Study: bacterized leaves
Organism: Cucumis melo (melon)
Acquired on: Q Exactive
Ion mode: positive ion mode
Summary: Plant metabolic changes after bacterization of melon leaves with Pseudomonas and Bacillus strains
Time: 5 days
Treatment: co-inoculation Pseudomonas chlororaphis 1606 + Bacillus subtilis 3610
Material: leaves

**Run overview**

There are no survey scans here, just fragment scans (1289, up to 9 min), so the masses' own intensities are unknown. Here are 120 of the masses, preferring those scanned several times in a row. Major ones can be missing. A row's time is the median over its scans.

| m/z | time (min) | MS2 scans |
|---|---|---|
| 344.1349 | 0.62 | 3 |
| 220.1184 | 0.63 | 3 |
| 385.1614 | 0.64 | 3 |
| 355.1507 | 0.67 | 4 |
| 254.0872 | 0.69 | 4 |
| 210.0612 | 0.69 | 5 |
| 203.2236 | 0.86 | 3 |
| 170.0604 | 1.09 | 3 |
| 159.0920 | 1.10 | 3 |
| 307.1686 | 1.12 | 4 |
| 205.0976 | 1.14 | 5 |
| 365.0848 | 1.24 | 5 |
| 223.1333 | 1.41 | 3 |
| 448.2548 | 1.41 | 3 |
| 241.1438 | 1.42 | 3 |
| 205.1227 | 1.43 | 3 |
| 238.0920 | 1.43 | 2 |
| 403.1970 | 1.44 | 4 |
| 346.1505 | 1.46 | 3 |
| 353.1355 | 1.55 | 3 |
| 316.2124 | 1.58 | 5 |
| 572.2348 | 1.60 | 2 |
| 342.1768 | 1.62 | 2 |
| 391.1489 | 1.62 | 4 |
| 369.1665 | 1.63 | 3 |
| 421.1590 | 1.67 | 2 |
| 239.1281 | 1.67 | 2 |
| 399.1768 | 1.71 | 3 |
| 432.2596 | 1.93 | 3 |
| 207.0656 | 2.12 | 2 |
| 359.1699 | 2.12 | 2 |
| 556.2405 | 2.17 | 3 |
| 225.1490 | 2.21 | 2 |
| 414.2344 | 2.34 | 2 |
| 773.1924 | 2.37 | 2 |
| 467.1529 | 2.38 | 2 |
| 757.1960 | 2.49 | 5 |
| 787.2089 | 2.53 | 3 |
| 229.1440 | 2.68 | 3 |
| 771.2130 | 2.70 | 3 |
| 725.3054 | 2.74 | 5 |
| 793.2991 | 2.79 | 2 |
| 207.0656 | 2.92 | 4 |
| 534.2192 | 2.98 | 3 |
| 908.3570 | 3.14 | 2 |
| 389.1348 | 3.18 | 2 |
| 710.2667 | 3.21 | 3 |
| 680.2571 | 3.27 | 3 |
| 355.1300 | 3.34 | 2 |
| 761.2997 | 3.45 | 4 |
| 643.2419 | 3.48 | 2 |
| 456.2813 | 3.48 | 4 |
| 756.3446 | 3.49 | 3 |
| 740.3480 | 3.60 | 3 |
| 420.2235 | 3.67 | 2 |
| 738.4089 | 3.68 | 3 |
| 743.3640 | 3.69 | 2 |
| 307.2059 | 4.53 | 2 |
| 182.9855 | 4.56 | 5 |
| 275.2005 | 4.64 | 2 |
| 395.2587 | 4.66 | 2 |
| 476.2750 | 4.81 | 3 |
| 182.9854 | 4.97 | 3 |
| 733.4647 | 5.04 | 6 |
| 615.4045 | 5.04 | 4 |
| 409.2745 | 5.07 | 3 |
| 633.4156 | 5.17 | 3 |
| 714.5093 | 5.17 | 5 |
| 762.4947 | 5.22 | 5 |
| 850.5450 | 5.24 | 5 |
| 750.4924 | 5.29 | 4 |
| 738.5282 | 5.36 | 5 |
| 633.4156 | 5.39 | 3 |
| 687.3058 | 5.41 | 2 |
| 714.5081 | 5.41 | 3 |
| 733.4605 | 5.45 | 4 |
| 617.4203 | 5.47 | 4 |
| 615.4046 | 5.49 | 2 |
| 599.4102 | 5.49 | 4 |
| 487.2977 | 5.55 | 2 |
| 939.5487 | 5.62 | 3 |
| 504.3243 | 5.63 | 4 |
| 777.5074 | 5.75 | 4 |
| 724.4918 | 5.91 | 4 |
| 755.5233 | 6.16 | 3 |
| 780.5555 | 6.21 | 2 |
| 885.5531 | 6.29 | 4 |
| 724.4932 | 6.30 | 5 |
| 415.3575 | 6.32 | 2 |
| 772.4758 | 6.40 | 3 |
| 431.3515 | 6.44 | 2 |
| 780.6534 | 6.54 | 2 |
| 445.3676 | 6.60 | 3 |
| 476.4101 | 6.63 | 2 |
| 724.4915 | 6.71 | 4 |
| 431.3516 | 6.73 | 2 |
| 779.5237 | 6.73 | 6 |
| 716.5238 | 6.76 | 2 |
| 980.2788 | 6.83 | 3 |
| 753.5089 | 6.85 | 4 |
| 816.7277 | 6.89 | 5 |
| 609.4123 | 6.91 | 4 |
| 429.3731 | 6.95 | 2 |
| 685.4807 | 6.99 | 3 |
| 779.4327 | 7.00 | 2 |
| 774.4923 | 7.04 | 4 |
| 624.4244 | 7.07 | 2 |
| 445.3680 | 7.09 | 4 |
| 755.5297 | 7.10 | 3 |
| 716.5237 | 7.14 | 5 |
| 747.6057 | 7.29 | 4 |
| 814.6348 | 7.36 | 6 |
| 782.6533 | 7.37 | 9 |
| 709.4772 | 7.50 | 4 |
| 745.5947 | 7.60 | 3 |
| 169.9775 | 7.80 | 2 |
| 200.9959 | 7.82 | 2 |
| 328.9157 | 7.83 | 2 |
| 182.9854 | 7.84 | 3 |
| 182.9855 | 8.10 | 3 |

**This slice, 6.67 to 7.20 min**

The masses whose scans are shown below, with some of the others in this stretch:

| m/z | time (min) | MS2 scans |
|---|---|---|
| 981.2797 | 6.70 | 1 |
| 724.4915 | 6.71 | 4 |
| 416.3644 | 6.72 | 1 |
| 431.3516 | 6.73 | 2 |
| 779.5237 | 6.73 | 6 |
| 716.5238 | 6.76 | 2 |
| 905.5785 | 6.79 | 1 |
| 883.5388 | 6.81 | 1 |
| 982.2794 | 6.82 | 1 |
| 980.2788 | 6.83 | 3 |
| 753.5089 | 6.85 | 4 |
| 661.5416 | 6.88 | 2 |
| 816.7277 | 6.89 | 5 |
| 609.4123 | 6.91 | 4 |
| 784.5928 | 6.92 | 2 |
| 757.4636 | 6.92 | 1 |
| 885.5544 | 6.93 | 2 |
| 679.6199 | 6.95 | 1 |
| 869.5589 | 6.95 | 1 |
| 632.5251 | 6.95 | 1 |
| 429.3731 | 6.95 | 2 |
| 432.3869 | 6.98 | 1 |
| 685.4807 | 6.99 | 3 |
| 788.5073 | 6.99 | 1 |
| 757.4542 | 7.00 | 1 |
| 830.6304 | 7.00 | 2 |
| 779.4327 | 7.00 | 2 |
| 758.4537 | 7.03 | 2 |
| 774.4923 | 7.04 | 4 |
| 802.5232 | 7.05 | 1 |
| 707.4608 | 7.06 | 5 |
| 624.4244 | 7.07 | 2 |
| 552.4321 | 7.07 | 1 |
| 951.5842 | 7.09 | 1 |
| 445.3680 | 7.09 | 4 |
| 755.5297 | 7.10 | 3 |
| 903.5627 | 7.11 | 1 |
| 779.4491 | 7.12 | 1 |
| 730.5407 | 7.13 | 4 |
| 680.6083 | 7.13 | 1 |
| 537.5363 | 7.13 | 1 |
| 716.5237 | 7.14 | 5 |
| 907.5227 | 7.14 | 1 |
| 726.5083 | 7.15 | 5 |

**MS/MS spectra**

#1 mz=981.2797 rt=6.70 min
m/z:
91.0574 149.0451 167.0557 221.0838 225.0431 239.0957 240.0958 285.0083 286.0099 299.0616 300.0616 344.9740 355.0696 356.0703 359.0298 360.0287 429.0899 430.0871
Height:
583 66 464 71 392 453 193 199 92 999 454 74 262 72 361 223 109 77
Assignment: Likely siloxane background ion. Estimated probability 0.95.

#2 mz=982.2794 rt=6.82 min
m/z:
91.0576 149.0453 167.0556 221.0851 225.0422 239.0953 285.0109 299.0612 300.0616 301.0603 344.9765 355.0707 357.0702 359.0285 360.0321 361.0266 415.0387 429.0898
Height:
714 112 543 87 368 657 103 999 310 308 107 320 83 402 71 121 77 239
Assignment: Likely siloxane background ion. Estimated probability 0.95.

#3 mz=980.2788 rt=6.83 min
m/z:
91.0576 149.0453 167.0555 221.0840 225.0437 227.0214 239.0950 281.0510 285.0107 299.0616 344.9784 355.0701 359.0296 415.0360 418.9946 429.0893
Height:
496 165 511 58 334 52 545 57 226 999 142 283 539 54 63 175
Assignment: Likely siloxane background ion. Estimated probability 0.95.

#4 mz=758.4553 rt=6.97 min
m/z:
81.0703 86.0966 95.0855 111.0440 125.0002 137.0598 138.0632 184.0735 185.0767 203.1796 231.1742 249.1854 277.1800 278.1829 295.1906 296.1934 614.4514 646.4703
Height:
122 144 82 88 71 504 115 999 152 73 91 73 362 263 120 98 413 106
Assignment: By mass alone: 111.0440 C6H7O2+, 95.0855 C7H11+, 86.0966 C5H12N+, 81.0703 C6H9+. No confident formula. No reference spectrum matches.

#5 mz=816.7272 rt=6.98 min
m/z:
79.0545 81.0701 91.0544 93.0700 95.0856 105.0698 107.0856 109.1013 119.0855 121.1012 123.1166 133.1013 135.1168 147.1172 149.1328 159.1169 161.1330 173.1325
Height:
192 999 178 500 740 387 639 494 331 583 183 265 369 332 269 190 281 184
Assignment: By mass alone: 173.1325 C13H17+, 161.1330 C12H17+, 159.1169 C12H15+, 149.1328 C11H17+, 147.1172 C11H15+, 135.1168 C10H15+, 133.1013 C10H13+, 123.1166 C9H15+, 121.1012 C9H13+, 119.0855 C9H11+, 109.1013 C8H13+, 107.0856 C8H11+, 105.0698 C8H9+, 95.0856 C7H11+, 93.0700 C7H9+, 91.0544 C7H7+, 81.0701 C6H9+, 79.0545 C6H7+. Commonly read as 91.0544 (benzyl or tropylium), though other structures fit. No confident formula. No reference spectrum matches.

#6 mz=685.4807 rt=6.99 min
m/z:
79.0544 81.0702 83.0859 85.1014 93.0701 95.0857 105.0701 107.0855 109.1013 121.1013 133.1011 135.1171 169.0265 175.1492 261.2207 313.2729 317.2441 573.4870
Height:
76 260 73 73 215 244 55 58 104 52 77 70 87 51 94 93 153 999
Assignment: [M+H]+ of C38H69O8P; a weak lead is CCC=CCC=CCC=CCCCCCCCC(=O)OC(COC(=O)CCCCCCCCCCCCCCC)COP(=O)(O)OC or something close to it. Estimated probability 0.56. Likely class: Glycerophospholipids.
Peak formulas, by exact mass: 79.0544 = C6H7+ | 81.0702 = C6H9+ | 83.0859 = C6H11+ | 85.1014 = C6H13+ | 93.0701 = C7H9+ | 95.0857 = C7H11+ | 105.0701 = C8H9+ | 107.0855 = C8H11+ | 109.1013 = C8H13+ | 121.1013 = C9H13+ | 133.1011 = C10H13+ | 135.1171 = C10H15+ | 169.0265 = C4H10O5P+ | 175.1492 = C13H19+ | 261.2207 = C18H29O+ | 313.2729 = C19H37O3+ | 573.4870 = C37H65O4+

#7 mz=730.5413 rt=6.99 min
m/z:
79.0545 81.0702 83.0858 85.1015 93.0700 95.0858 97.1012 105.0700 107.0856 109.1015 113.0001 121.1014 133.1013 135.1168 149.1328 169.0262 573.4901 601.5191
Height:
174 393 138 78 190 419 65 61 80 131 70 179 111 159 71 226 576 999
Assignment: Best ion formula, uncertain: C40H77NO8P+. Estimated probability 0.55.
Peak formulas, by exact mass: 79.0545 = C6H7+ | 81.0702 = C6H9+ | 83.0858 = C6H11+ | 85.1015 = C6H13+ | 93.0700 = C7H9+ | 95.0858 = C7H11+ | 97.1012 = C7H13+ | 105.0700 = C8H9+ | 107.0856 = C8H11+ | 109.1015 = C8H13+ | 113.0001 = CH6O4P+ | 121.1014 = C9H13+ | 133.1013 = C10H13+ | 135.1168 = C10H15+ | 149.1328 = C11H17+ | 169.0262 = C4H10O5P+ | 573.4901 = C37H65O4+ | 601.5191 = C39H69O4+

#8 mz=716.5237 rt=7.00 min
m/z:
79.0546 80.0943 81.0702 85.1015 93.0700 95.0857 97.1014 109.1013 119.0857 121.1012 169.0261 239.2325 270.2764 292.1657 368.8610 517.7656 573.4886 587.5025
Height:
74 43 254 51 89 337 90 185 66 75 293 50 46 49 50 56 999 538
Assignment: Ion C39H75NO8P+, likely [M+NH4]+ of C39H71O8P; structure open. Estimated probability 0.94. Likely class: Glycerophospholipids.
Peak formulas, by exact mass: 79.0546 = C6H7+ | 81.0702 = C6H9+ | 85.1015 = C6H13+ | 93.0700 = C7H9+ | 95.0857 = C7H11+ | 97.1014 = C7H13+ | 109.1013 = C8H13+ | 119.0857 = C9H11+ | 121.1012 = C9H13+ | 169.0261 = C4H10O5P+ | 573.4886 = C37H65O4+ | 587.5025 = C38H67O4+

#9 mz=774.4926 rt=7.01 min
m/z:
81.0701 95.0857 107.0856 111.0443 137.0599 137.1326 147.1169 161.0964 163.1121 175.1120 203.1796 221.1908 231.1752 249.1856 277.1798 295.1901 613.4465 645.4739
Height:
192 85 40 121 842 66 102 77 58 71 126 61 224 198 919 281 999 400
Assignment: By mass alone: 163.1121 C11H15O+, 147.1169 C11H15+, 137.1326 C10H17+, 111.0443 C6H7O2+, 95.0857 C7H11+, 81.0701 C6H9+. No confident formula. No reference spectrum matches.

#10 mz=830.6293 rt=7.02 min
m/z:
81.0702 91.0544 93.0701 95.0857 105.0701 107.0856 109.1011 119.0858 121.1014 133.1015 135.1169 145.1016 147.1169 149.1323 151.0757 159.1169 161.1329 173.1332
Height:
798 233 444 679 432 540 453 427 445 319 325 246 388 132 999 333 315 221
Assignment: By mass alone: 173.1332 C13H17+, 161.1329 C12H17+, 159.1169 C12H15+, 151.0757 C9H11O2+, 149.1323 C11H17+, 147.1169 C11H15+, 145.1016 C11H13+, 135.1169 C10H15+, 133.1015 C10H13+, 121.1014 C9H13+, 119.0858 C9H11+, 109.1011 C8H13+, 107.0856 C8H11+, 105.0701 C8H9+, 95.0857 C7H11+, 93.0701 C7H9+, 91.0544 C7H7+, 81.0702 C6H9+. Commonly read as 91.0544 (benzyl or tropylium), though other structures fit. No confident formula. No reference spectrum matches.

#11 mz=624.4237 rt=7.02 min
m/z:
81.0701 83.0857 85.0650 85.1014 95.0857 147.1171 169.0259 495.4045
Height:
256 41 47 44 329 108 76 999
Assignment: Best ion formula, uncertain: C31H63NO9P+. Estimated probability 0.54.
Peak formulas, by exact mass: 81.0701 = C6H9+ | 83.0857 = C6H11+ | 85.0650 = C5H9O+ | 85.1014 = C6H13+ | 95.0857 = C7H11+ | 147.1171 = C11H15+ | 169.0259 = C4H10O5P+ | 495.4045 = C30H55O5+

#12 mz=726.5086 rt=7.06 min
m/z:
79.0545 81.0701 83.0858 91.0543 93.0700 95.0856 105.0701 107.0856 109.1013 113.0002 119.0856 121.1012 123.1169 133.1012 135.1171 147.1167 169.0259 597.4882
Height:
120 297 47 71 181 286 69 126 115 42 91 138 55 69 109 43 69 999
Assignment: [M+NH4]+ of C40H69O8P; a weak lead is CCC=CCC=CCC=CCCCCCCCC(=O)OC(COC(=O)CCCCCCCC=CCC=CCCCCC)COP(=O)(O)OC or something close to it. Estimated probability 0.66. Likely class: Glycerophospholipids.
Peak formulas, by exact mass: 79.0545 = C6H7+ | 81.0701 = C6H9+ | 83.0858 = C6H11+ | 91.0543 = C7H7+ | 93.0700 = C7H9+ | 95.0856 = C7H11+ | 105.0701 = C8H9+ | 107.0856 = C8H11+ | 109.1013 = C8H13+ | 113.0002 = CH6O4P+ | 119.0856 = C9H11+ | 121.1012 = C9H13+ | 123.1169 = C9H15+ | 133.1012 = C10H13+ | 135.1171 = C10H15+ | 147.1167 = C11H15+ | 169.0259 = C4H10O5P+

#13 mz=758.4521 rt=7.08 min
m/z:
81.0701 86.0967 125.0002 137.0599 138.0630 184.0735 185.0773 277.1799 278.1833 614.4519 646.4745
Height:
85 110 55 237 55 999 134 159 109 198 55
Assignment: By mass alone: 86.0967 C5H12N+, 81.0701 C6H9+. No confident formula. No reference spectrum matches.

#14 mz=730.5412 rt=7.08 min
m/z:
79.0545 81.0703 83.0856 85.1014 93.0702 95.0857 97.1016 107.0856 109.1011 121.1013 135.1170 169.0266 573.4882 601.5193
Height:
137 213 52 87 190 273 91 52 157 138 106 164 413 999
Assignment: Best ion formula, uncertain: C40H77NO8P+. Estimated probability 0.55.
Peak formulas, by exact mass: 79.0545 = C6H7+ | 81.0703 = C6H9+ | 83.0856 = C6H11+ | 85.1014 = C6H13+ | 93.0702 = C7H9+ | 95.0857 = C7H11+ | 97.1016 = C7H13+ | 107.0856 = C8H11+ | 109.1011 = C8H13+ | 121.1013 = C9H13+ | 135.1170 = C10H15+ | 169.0266 = C4H10O5P+ | 573.4882 = C37H65O4+ | 601.5193 = C39H69O4+

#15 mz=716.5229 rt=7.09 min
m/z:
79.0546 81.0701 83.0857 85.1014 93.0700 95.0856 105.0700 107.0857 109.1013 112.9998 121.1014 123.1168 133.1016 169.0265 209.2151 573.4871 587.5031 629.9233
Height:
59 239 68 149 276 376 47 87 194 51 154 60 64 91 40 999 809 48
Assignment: Ion C39H75NO8P+, likely [M+NH4]+ of C39H71O8P; structure open. Estimated probability 0.95. Likely class: Glycerophospholipids.
Peak formulas, by exact mass: 79.0546 = C6H7+ | 81.0701 = C6H9+ | 83.0857 = C6H11+ | 85.1014 = C6H13+ | 93.0700 = C7H9+ | 95.0856 = C7H11+ | 105.0700 = C8H9+ | 107.0857 = C8H11+ | 109.1013 = C8H13+ | 112.9998 = CH6O4P+ | 121.1014 = C9H13+ | 123.1168 = C9H15+ | 133.1016 = C10H13+ | 169.0265 = C4H10O5P+ | 573.4871 = C37H65O4+ | 587.5031 = C38H67O4+

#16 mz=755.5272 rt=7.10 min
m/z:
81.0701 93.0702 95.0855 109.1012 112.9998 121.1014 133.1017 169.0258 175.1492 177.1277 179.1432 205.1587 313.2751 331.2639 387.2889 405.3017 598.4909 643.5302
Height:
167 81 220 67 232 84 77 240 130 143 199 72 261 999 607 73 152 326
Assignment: By mass alone: 133.1017 C10H13+, 121.1014 C9H13+, 109.1012 C8H13+, 95.0855 C7H11+, 93.0702 C7H9+, 81.0701 C6H9+. No confident formula. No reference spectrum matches.

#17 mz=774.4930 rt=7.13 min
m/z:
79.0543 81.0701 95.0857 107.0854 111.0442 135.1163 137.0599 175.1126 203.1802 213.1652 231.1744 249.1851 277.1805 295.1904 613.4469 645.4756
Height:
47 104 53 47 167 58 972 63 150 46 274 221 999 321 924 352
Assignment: By mass alone: 137.0599 C8H9O2+, 111.0442 C6H7O2+, 95.0857 C7H11+, 81.0701 C6H9+. No confident formula. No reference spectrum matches.

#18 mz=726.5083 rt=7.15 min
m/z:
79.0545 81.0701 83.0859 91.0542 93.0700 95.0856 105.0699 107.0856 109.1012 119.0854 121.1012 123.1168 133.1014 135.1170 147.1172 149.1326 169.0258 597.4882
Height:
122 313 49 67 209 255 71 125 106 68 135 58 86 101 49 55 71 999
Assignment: [M+NH4]+ of C40H69O8P; a weak lead is CCC=CCC=CCC=CCCCCCCCC(=O)OC(COC(=O)CCCCCCCC=CCC=CCCCCC)COP(=O)(O)OC or something close to it. Estimated probability 0.66. Likely class: Glycerophospholipids.
Peak formulas, by exact mass: 79.0545 = C6H7+ | 81.0701 = C6H9+ | 83.0859 = C6H11+ | 91.0542 = C7H7+ | 93.0700 = C7H9+ | 95.0856 = C7H11+ | 105.0699 = C8H9+ | 107.0856 = C8H11+ | 109.1012 = C8H13+ | 119.0854 = C9H11+ | 121.1012 = C9H13+ | 123.1168 = C9H15+ | 133.1014 = C10H13+ | 135.1170 = C10H15+ | 147.1172 = C11H15+ | 149.1326 = C11H17+ | 169.0258 = C4H10O5P+

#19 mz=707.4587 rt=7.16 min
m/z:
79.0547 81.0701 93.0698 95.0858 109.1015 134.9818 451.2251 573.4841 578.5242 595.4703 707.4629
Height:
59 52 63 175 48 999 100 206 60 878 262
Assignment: By mass alone: 95.0858 C7H11+, 93.0698 C7H9+, 81.0701 C6H9+, 79.0547 C6H7+. No confident formula. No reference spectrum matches.

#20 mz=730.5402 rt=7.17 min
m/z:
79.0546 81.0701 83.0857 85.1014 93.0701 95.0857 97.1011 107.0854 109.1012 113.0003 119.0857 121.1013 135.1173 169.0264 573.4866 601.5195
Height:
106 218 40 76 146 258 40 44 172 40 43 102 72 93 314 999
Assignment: Best ion formula, uncertain: C40H77NO8P+. Estimated probability 0.55.
Peak formulas, by exact mass: 79.0546 = C6H7+ | 81.0701 = C6H9+ | 83.0857 = C6H11+ | 85.1014 = C6H13+ | 93.0701 = C7H9+ | 95.0857 = C7H11+ | 97.1011 = C7H13+ | 107.0854 = C8H11+ | 109.1012 = C8H13+ | 113.0003 = CH6O4P+ | 119.0857 = C9H11+ | 121.1013 = C9H13+ | 135.1173 = C10H15+ | 169.0264 = C4H10O5P+ | 573.4866 = C37H65O4+ | 601.5195 = C39H69O4+

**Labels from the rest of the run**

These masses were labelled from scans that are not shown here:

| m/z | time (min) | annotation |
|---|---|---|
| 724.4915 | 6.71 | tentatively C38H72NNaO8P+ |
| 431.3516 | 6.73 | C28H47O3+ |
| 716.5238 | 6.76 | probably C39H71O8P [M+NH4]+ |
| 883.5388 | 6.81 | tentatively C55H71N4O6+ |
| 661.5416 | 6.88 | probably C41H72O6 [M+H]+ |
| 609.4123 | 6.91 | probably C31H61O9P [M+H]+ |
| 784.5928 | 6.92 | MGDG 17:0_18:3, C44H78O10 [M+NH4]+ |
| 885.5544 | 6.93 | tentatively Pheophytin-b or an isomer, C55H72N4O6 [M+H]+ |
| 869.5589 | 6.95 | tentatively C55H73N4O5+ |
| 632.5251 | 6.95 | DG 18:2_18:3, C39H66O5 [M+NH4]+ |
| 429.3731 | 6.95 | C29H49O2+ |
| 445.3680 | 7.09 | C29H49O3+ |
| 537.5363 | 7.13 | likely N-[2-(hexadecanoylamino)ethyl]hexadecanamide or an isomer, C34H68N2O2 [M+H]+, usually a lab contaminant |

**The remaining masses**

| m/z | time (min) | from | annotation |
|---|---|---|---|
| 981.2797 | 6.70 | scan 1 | probably a siloxane background ion |
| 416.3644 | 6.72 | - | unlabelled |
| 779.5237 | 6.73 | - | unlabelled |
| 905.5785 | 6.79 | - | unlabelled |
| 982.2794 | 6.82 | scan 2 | probably a siloxane background ion |
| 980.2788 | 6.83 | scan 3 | probably a siloxane background ion |
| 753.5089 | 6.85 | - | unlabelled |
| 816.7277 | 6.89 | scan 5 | unlabelled |
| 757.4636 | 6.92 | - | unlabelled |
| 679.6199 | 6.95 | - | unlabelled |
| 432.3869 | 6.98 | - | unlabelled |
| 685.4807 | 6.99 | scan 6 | tentatively CCC=CCC=CCC=CCCCCCCCC(=O)OC(COC(=O)CCCCCCCCCCCCCCC)COP(=O)(O)OC or an isomer, C38H69O8P [M+H]+ |
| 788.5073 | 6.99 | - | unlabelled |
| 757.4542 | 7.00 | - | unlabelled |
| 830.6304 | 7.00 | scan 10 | unlabelled |
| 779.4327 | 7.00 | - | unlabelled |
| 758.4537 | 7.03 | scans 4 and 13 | unlabelled |
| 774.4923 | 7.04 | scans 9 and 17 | unlabelled |
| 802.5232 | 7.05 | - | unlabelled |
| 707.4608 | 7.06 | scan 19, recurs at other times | unlabelled (perhaps background, or a peak's tail) |
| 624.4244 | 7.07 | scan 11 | tentatively C31H63NO9P+ |
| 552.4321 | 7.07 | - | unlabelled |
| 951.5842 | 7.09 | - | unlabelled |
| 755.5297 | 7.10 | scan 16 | unlabelled |
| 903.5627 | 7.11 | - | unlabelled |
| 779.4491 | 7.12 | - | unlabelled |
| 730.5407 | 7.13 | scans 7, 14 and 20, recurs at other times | tentatively C40H77NO8P+ (perhaps background, or a peak's tail) |
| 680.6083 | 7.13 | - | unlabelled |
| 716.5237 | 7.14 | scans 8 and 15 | probably C39H71O8P [M+NH4]+ |
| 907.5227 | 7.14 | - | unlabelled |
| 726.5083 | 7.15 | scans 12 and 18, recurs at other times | tentatively CCC=CCC=CCC=CCCCCCCCC(=O)OC(COC(=O)CCCCCCCC=CCC=CCCCCC)COP(=O)(O)OC or an isomer, C40H69O8P [M+NH4]+ (perhaps background, or a peak's tail) |